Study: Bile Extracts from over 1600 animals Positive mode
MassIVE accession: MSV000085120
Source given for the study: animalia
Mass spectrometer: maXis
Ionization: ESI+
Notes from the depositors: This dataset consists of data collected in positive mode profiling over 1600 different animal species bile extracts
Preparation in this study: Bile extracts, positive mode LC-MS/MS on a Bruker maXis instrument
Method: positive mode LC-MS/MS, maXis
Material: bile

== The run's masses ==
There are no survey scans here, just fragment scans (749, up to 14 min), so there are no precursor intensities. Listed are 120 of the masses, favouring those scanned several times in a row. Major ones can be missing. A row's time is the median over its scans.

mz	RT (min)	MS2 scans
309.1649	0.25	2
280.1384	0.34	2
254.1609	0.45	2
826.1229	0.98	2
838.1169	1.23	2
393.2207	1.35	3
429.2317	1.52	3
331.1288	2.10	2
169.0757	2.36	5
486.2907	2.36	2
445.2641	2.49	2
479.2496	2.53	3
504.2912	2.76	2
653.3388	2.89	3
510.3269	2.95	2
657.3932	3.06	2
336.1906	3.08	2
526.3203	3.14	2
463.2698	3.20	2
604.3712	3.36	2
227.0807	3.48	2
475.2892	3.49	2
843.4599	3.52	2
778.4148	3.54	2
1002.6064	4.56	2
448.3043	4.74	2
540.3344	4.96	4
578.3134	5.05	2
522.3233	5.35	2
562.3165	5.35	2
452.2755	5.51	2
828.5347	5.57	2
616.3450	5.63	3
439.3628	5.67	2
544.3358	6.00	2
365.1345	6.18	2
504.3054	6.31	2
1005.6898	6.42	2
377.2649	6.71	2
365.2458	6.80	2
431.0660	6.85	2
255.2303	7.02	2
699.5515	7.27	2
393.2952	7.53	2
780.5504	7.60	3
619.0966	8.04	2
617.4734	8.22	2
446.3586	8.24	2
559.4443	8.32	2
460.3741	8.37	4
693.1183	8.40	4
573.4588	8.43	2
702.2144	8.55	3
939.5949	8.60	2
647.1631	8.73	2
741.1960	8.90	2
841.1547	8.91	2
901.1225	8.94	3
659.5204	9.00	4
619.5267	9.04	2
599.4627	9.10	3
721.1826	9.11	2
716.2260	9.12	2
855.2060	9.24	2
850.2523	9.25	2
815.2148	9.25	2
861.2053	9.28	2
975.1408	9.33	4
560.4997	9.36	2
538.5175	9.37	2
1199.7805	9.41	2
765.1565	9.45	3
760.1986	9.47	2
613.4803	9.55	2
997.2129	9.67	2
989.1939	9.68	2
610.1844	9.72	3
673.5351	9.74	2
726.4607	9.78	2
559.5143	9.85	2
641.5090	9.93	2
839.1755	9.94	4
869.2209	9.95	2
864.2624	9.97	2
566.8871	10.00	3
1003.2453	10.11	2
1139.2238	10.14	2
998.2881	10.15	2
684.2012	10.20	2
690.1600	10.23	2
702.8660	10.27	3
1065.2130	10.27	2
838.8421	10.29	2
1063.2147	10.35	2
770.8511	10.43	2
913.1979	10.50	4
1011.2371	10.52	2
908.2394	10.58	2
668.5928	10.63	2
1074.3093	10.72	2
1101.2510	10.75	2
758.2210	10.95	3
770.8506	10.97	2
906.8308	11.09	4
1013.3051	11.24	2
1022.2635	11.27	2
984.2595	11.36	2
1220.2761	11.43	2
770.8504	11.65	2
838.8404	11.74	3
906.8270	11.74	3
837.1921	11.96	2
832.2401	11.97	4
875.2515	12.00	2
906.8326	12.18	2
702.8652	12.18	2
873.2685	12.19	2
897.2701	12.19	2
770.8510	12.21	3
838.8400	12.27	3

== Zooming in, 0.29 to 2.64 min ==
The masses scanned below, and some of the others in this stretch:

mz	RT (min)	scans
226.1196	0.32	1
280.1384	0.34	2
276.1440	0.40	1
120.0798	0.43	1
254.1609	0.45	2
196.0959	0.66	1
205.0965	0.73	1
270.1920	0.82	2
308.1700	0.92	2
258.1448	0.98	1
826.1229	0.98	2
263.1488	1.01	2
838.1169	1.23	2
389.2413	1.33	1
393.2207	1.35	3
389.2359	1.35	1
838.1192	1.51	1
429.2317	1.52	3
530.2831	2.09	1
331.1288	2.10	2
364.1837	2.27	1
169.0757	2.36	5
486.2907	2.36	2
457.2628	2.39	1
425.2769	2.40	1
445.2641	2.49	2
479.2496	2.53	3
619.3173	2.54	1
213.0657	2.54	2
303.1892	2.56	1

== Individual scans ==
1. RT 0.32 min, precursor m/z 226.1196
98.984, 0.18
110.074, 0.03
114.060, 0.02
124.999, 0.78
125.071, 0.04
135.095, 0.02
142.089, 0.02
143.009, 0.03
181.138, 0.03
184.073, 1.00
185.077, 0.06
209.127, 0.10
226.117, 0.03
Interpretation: Composition C8H21NO4P+; not identified further. Confidence 0.93.
Annotated peaks: m/z 226.117 C8H21NO4P+ precursor; m/z 184.073 C5H15NO4P+; m/z 124.999 C2H6O4P+; m/z 98.984 H4O4P+

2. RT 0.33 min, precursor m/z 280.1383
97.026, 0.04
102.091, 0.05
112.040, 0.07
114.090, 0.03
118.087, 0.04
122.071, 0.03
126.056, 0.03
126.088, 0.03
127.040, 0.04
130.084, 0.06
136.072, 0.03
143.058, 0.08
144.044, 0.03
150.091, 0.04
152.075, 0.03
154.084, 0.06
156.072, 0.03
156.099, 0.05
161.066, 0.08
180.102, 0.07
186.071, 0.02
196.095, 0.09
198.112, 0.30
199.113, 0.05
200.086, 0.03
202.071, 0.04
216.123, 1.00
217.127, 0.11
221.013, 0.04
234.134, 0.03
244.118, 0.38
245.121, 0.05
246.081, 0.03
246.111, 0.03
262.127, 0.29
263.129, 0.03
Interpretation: Ion C11H22NO7+, likely [M+H]+ of C11H21NO7; structure open. Confidence 0.97.
Chance of each structure for C11H21NO7 [M+H]+: CC(C)C(NCC(=O)C(O)C(O)C(O)CO)C(=O)O: 22%; N-(1-Deoxy-1-fructosyl)valine, CC(C)C(NCC1(O)OC(CO)C(O)C1O)C(=O)O: 20%; N-(1-deoxy-fructopyranos-1-yl)-valine betaine, CC(C)C(NCC1(O)OCC(O)C(O)C1O)C(=O)O: 19%; CC(C)C(NC(C=O)C(O)C(O)C(O)CO)C(=O)O: 8%; none of these: 31%
Annotated peaks: m/z 262.127 C11H20NO6+; m/z 244.118 C11H18NO5+; m/z 216.123 C10H18NO4+; m/z 198.112 C10H16NO3+; m/z 196.095 C10H14NO3+; m/z 180.102 C10H14NO2+; m/z 154.084 C8H12NO2+; m/z 130.084 C6H12NO2+; m/z 118.087 C5H12NO2+; m/z 112.040 C5H6NO2+; m/z 102.091 C5H12NO+

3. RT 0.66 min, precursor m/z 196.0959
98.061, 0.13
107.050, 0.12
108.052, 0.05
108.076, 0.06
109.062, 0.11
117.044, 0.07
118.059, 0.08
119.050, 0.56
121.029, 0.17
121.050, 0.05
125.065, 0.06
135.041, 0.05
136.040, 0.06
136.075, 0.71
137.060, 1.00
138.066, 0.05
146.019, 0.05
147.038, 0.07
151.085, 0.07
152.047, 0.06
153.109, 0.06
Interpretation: Ion C10H14NO3+, likely [M+H]+ of C10H13NO3; structure open. Confidence 0.95.
Chance of each structure for C10H13NO3 [M+H]+: N-Acetyldopamine, CC(=O)NCCc1ccc(O)c(O)c1: 15%; Tyrosine methyl ester, COC(=O)C(N)Cc1ccc(O)cc1: 11%; none of these: 74%
Annotated peaks: m/z 137.060 C8H9O2+; m/z 136.075 C8H10NO+; m/z 136.040 C7H6NO2+; m/z 121.029 C7H5O2+; m/z 119.050 C8H7O+; m/z 107.050 C7H7O+; m/z 98.061 C5H8NO+

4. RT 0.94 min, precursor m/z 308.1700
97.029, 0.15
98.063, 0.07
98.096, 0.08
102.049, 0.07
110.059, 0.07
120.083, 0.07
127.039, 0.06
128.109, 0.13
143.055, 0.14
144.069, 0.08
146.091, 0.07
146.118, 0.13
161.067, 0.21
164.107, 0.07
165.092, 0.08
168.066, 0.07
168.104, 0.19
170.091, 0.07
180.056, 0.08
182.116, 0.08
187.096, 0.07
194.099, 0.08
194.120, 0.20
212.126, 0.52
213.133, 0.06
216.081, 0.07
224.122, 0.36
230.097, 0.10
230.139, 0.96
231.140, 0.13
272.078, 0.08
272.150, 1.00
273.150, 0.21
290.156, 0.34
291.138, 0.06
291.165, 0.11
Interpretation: Ion C13H26NO7+, likely [M+H]+ of C13H25NO7; structure open. Confidence 0.94.
Annotated peaks: m/z 290.156 C13H24NO6+; m/z 272.150 C13H22NO5+; m/z 230.139 C11H20NO4+; m/z 212.126 C11H18NO3+; m/z 187.096 C9H15O4+; m/z 182.116 C10H16NO2+; m/z 168.066 C8H10NO3+; m/z 165.092 C10H13O2+; m/z 164.107 C10H14NO+; m/z 146.118 C7H16NO2+; m/z 127.039 C6H7O3+; m/z 110.059 C6H8NO+; m/z 98.096 C6H12N+; m/z 97.029 C5H5O2+

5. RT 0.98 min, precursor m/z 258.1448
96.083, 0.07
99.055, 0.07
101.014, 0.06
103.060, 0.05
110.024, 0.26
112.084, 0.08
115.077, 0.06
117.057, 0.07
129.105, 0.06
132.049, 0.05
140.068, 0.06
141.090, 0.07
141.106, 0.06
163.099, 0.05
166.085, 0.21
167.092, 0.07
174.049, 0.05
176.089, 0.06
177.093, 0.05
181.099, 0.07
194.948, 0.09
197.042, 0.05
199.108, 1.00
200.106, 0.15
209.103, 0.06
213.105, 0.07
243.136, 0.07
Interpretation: Low-mass fragments fit 99.055 C4H7N2O+. Tentative formulas, best first: C11H20N3O4+ 0.20. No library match.

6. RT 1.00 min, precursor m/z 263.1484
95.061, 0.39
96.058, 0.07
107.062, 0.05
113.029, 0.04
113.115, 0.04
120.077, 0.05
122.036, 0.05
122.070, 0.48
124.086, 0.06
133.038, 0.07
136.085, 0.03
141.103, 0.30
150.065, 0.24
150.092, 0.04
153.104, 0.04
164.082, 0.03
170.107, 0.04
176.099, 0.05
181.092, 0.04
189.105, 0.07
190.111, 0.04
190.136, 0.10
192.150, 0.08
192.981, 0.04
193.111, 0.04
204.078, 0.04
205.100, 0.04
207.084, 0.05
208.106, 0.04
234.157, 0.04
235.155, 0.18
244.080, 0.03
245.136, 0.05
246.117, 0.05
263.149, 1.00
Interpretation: Losses from the precursor: H2O to 245.136, CO to 235.155. Low-mass fragments fit 141.103 C7H13N2O+, 95.061 C5H7N2+. Tentative formulas, best first: C13H19N4O2+ 0.20. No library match.

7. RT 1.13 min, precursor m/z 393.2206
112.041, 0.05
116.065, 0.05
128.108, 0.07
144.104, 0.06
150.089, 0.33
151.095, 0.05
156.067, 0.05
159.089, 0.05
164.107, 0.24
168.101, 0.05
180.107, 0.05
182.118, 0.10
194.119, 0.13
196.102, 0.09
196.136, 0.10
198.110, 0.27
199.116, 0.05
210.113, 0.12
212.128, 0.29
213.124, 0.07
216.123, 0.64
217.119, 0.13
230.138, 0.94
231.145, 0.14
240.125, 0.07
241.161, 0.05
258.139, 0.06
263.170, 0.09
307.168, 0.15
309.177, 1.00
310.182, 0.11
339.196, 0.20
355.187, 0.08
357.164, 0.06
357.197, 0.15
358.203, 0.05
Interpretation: Ion C17H33N2O8+, likely [M+H]+ of C17H32N2O8; structure open. Confidence 0.93.
Annotated peaks: m/z 357.197 C17H29N2O6+; m/z 230.138 C11H20NO4+; m/z 217.119 C9H17N2O4+; m/z 216.123 C10H18NO4+; m/z 213.124 C10H17N2O3+; m/z 212.128 C11H18NO3+; m/z 210.113 C11H16NO3+; m/z 198.110 C10H16NO3+; m/z 194.119 C11H16NO2+; m/z 182.118 C10H16NO2+; m/z 168.101 C9H14NO2+; m/z 164.107 C10H14NO+; m/z 128.108 C7H14NO+

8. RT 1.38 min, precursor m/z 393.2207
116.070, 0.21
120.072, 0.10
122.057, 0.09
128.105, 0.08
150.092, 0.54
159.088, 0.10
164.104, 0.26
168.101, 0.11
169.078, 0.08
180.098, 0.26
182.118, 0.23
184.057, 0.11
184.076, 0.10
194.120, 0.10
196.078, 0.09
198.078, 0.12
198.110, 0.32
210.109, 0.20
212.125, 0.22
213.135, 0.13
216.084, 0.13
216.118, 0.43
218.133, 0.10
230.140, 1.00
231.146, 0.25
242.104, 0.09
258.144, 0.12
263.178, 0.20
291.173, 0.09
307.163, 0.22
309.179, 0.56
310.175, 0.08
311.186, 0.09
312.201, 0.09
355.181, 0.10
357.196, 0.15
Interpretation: Ion C17H33N2O8+, likely [M+H]+ of C17H32N2O8; structure open. Confidence 0.91. Class: Carboxylic acids and derivatives. This scan alone may not settle the call.
Annotated peaks: m/z 312.201 C13H30NO7+; m/z 309.179 C16H25N2O4+; m/z 307.163 C16H23N2O4+; m/z 216.084 C9H14NO5+; m/z 198.110 C10H16NO3+; m/z 184.076 C12H10NO+; m/z 182.118 C10H16NO2+; m/z 168.101 C9H14NO2+; m/z 150.092 C9H12NO+; m/z 116.070 C5H10NO2+

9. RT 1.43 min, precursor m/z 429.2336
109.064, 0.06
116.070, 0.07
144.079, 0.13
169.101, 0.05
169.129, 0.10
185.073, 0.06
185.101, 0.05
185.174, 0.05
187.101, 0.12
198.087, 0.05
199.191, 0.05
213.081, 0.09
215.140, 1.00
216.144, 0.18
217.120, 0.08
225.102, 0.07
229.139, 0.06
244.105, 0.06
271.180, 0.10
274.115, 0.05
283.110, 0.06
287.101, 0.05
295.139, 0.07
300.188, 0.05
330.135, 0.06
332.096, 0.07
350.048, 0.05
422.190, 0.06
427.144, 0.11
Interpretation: Ion C19H33N4O7+, likely [M+H]+ of C19H32N4O7; structure open. This scan alone may not settle the call. Confidence 0.86.
Chance of each structure for C19H32N4O7 [M+H]+: CC(C)C(N)C(=O)NC(CC(=O)O)C(=O)N1CCCC1C(=O)NC(C(=O)O)C(C)C (in silico): 11%; none of these: 89%
Annotated peaks: m/z 300.188 C14H26N3O4+; m/z 295.139 C13H19N4O4+; m/z 287.101 C10H15N4O6+; m/z 283.110 C16H15N2O3+; m/z 271.180 C17H23N2O+; m/z 225.102 C14H13N2O+; m/z 215.140 C10H19N2O3+; m/z 213.081 C4H13N4O6+; m/z 199.191 C10H23N4+; m/z 198.087 C8H12N3O3+; m/z 185.174 C9H21N4+; m/z 185.101 C7H13N4O2+; m/z 169.101 C13H13+; m/z 144.079 C10H10N+; m/z 116.070 C5H10NO2+; m/z 109.064 C7H9O+

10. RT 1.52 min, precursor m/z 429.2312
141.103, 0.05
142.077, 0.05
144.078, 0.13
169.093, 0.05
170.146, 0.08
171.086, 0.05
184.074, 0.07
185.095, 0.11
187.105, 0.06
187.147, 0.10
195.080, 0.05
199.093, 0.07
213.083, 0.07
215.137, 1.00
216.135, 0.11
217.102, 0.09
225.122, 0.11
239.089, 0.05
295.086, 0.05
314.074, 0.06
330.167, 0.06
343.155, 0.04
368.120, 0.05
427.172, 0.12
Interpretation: Ion C19H33N4O7+, likely [M+H]+ of C19H32N4O7; structure open. This scan alone may not settle the call. Confidence 0.90.
Chance of each structure for C19H32N4O7 [M+H]+: CC(C)C(N)C(=O)NC(CC(=O)O)C(=O)N1CCCC1C(=O)NC(C(=O)O)C(C)C (in silico): 13%; none of these: 87%
Annotated peaks: m/z 225.122 C11H17N2O3+; m/z 217.102 C17H13+; m/z 215.137 C10H19N2O3+; m/z 213.083 C4H13N4O6+; m/z 199.093 C5H15N2O6+; m/z 195.080 C14H11O+; m/z 187.147 C14H19+; m/z 185.095 C13H13O+; m/z 171.086 C6H11N4O2+; m/z 141.103 C7H13N2O+

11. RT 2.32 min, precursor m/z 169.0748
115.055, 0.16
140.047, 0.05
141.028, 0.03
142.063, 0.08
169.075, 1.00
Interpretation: [M+H]+ of C11H8N2; best candidate, uncertain: Norharman, c1ccc2c(c1)[nH]c1cnccc12. Confidence 0.52.
Chance of each structure for C11H8N2 [M+H]+: Norharman, c1ccc2c(c1)[nH]c1cnccc12: 52%; 5-Carboline, c1ccc2c(c1)[nH]c1ccncc12: 4%; none of these: 44%
Annotated peaks: m/z 169.075 C11H9N2+ precursor; m/z 142.063 C10H8N+; m/z 115.055 C9H7+

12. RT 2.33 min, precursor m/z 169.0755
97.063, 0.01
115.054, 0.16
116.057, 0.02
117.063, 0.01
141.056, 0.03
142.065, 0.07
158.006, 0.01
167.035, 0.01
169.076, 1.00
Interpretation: [M+H]+ of C11H8N2; best candidate, uncertain: Norharman, c1ccc2c(c1)[nH]c1cnccc12. Confidence 0.56.
Chance of each structure for C11H8N2 [M+H]+: Norharman, c1ccc2c(c1)[nH]c1cnccc12: 56%; 5-Carboline, c1ccc2c(c1)[nH]c1ccncc12: 5%; none of these: 39%
Annotated peaks: m/z 169.076 C11H9N2+ precursor; m/z 142.065 C10H8N+; m/z 115.054 C9H7+

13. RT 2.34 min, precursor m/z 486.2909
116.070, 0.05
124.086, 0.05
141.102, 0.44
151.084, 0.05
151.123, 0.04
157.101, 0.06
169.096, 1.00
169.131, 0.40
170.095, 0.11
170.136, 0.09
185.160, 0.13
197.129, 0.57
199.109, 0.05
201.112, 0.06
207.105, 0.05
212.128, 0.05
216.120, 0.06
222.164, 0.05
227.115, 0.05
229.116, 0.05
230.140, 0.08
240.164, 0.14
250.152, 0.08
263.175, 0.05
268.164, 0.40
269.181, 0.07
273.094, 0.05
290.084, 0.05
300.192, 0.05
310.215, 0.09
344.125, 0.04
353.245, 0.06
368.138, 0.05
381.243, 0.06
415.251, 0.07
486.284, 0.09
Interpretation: Ion C22H40N5O7+, likely [M+H]+ of C22H39N5O7; structure open. Confidence 0.89. Class: Polypeptides.
Annotated peaks: m/z 415.251 C19H35N4O6+; m/z 353.245 C19H33N2O4+; m/z 273.094 C12H17O7+; m/z 269.181 C9H25N4O5+; m/z 263.175 C15H23N2O2+; m/z 240.164 C7H22N5O4+; m/z 229.116 C10H17N2O4+; m/z 212.128 C11H18NO3+; m/z 199.109 C9H15N2O3+; m/z 197.129 C10H17N2O2+; m/z 170.095 C12H12N+; m/z 169.096 C8H13N2O2+; m/z 157.101 C12H13+; m/z 151.123 C9H15N2+; m/z 141.102 C7H13N2O+; m/z 124.086 C6H10N3+; m/z 116.070 C5H10NO2+

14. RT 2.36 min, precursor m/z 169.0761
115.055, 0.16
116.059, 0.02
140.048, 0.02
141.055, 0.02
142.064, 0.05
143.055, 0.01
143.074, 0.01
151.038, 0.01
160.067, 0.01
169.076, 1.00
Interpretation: Ion C11H9N2+, likely [M+H]+ of C11H8N2; structure open. Confidence 0.88. Class: Indoles and derivatives.
Chance of each structure for C11H8N2 [M+H]+: Norharman, c1ccc2c(c1)[nH]c1cnccc12: 6%; Carboline, c1ccc2c(c1)[nH]c1ncccc12: 5%; none of these: 89%
Annotated peaks: m/z 169.076 C11H9N2+ precursor; m/z 142.064 C10H8N+; m/z 140.048 C10H6N+; m/z 115.055 C9H7+

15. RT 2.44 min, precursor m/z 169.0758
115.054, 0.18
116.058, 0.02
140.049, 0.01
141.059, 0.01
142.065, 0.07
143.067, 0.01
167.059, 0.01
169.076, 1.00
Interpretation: [M+H]+ of C11H8N2; best candidate, uncertain: Norharman, c1ccc2c(c1)[nH]c1cnccc12. Confidence 0.58.
Chance of each structure for C11H8N2 [M+H]+: Norharman, c1ccc2c(c1)[nH]c1cnccc12: 58%; 5-Carboline, c1ccc2c(c1)[nH]c1ccncc12: 5%; none of these: 37%
Annotated peaks: m/z 169.076 C11H9N2+ precursor; m/z 142.065 C10H8N+; m/z 140.049 C10H6N+; m/z 115.054 C9H7+

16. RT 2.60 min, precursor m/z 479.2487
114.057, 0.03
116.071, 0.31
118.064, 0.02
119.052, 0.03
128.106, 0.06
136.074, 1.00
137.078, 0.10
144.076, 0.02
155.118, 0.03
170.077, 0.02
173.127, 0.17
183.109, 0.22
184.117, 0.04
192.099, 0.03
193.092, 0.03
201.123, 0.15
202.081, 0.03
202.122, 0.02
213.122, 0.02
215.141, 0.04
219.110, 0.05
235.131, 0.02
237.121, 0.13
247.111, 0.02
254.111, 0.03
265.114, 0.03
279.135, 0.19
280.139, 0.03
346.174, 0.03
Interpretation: Tentative composition C23H35N4O7+. Confidence 0.67.
Chance of each structure for C23H34N4O7 [M+H]+: CC(C)CC(NC(=O)C(CO)NC(=O)C(N)Cc1ccc(O)cc1)C(=O)N1CCCC1C(=O)O: 10%; CC(C)C(NC(=O)C(N)C(C)O)C(=O)NC(Cc1ccc(O)cc1)C(=O)N1CCCC1C(=O)O (in silico): 4%; none of these: 86%
Annotated peaks: m/z 279.135 C14H19N2O4+; m/z 201.123 C9H17N2O3+; m/z 183.109 C4H15N4O4+; m/z 173.127 C8H17N2O2+; m/z 136.074 C8H10NO+; m/z 128.106 C7H14NO+; m/z 116.071 C5H10NO2+

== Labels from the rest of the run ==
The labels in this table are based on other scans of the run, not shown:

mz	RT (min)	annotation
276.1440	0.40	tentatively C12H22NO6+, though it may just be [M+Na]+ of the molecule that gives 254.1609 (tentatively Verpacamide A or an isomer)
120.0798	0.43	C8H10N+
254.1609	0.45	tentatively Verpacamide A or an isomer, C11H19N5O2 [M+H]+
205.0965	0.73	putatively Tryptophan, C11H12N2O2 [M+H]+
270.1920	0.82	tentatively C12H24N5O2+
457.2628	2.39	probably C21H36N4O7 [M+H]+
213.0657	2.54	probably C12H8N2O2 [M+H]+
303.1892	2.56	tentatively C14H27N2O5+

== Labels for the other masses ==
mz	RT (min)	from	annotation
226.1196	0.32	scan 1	C8H21NO4P+
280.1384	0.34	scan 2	probably C11H21NO7 [M+H]+
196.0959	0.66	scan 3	probably C10H13NO3 [M+H]+
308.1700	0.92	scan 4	probably C13H25NO7 [M+H]+
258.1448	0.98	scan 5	no label
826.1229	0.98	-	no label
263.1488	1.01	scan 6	no label
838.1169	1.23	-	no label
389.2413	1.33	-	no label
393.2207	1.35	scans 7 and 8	probably C17H32N2O8 [M+H]+
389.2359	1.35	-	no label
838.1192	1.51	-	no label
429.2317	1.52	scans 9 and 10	probably C19H32N4O7 [M+H]+
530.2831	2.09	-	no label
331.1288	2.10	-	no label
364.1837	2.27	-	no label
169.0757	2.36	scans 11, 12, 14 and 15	tentatively Norharman, C11H8N2 [M+H]+
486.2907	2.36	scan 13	probably C22H39N5O7 [M+H]+
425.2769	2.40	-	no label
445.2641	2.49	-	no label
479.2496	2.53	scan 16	tentatively C23H35N4O7+
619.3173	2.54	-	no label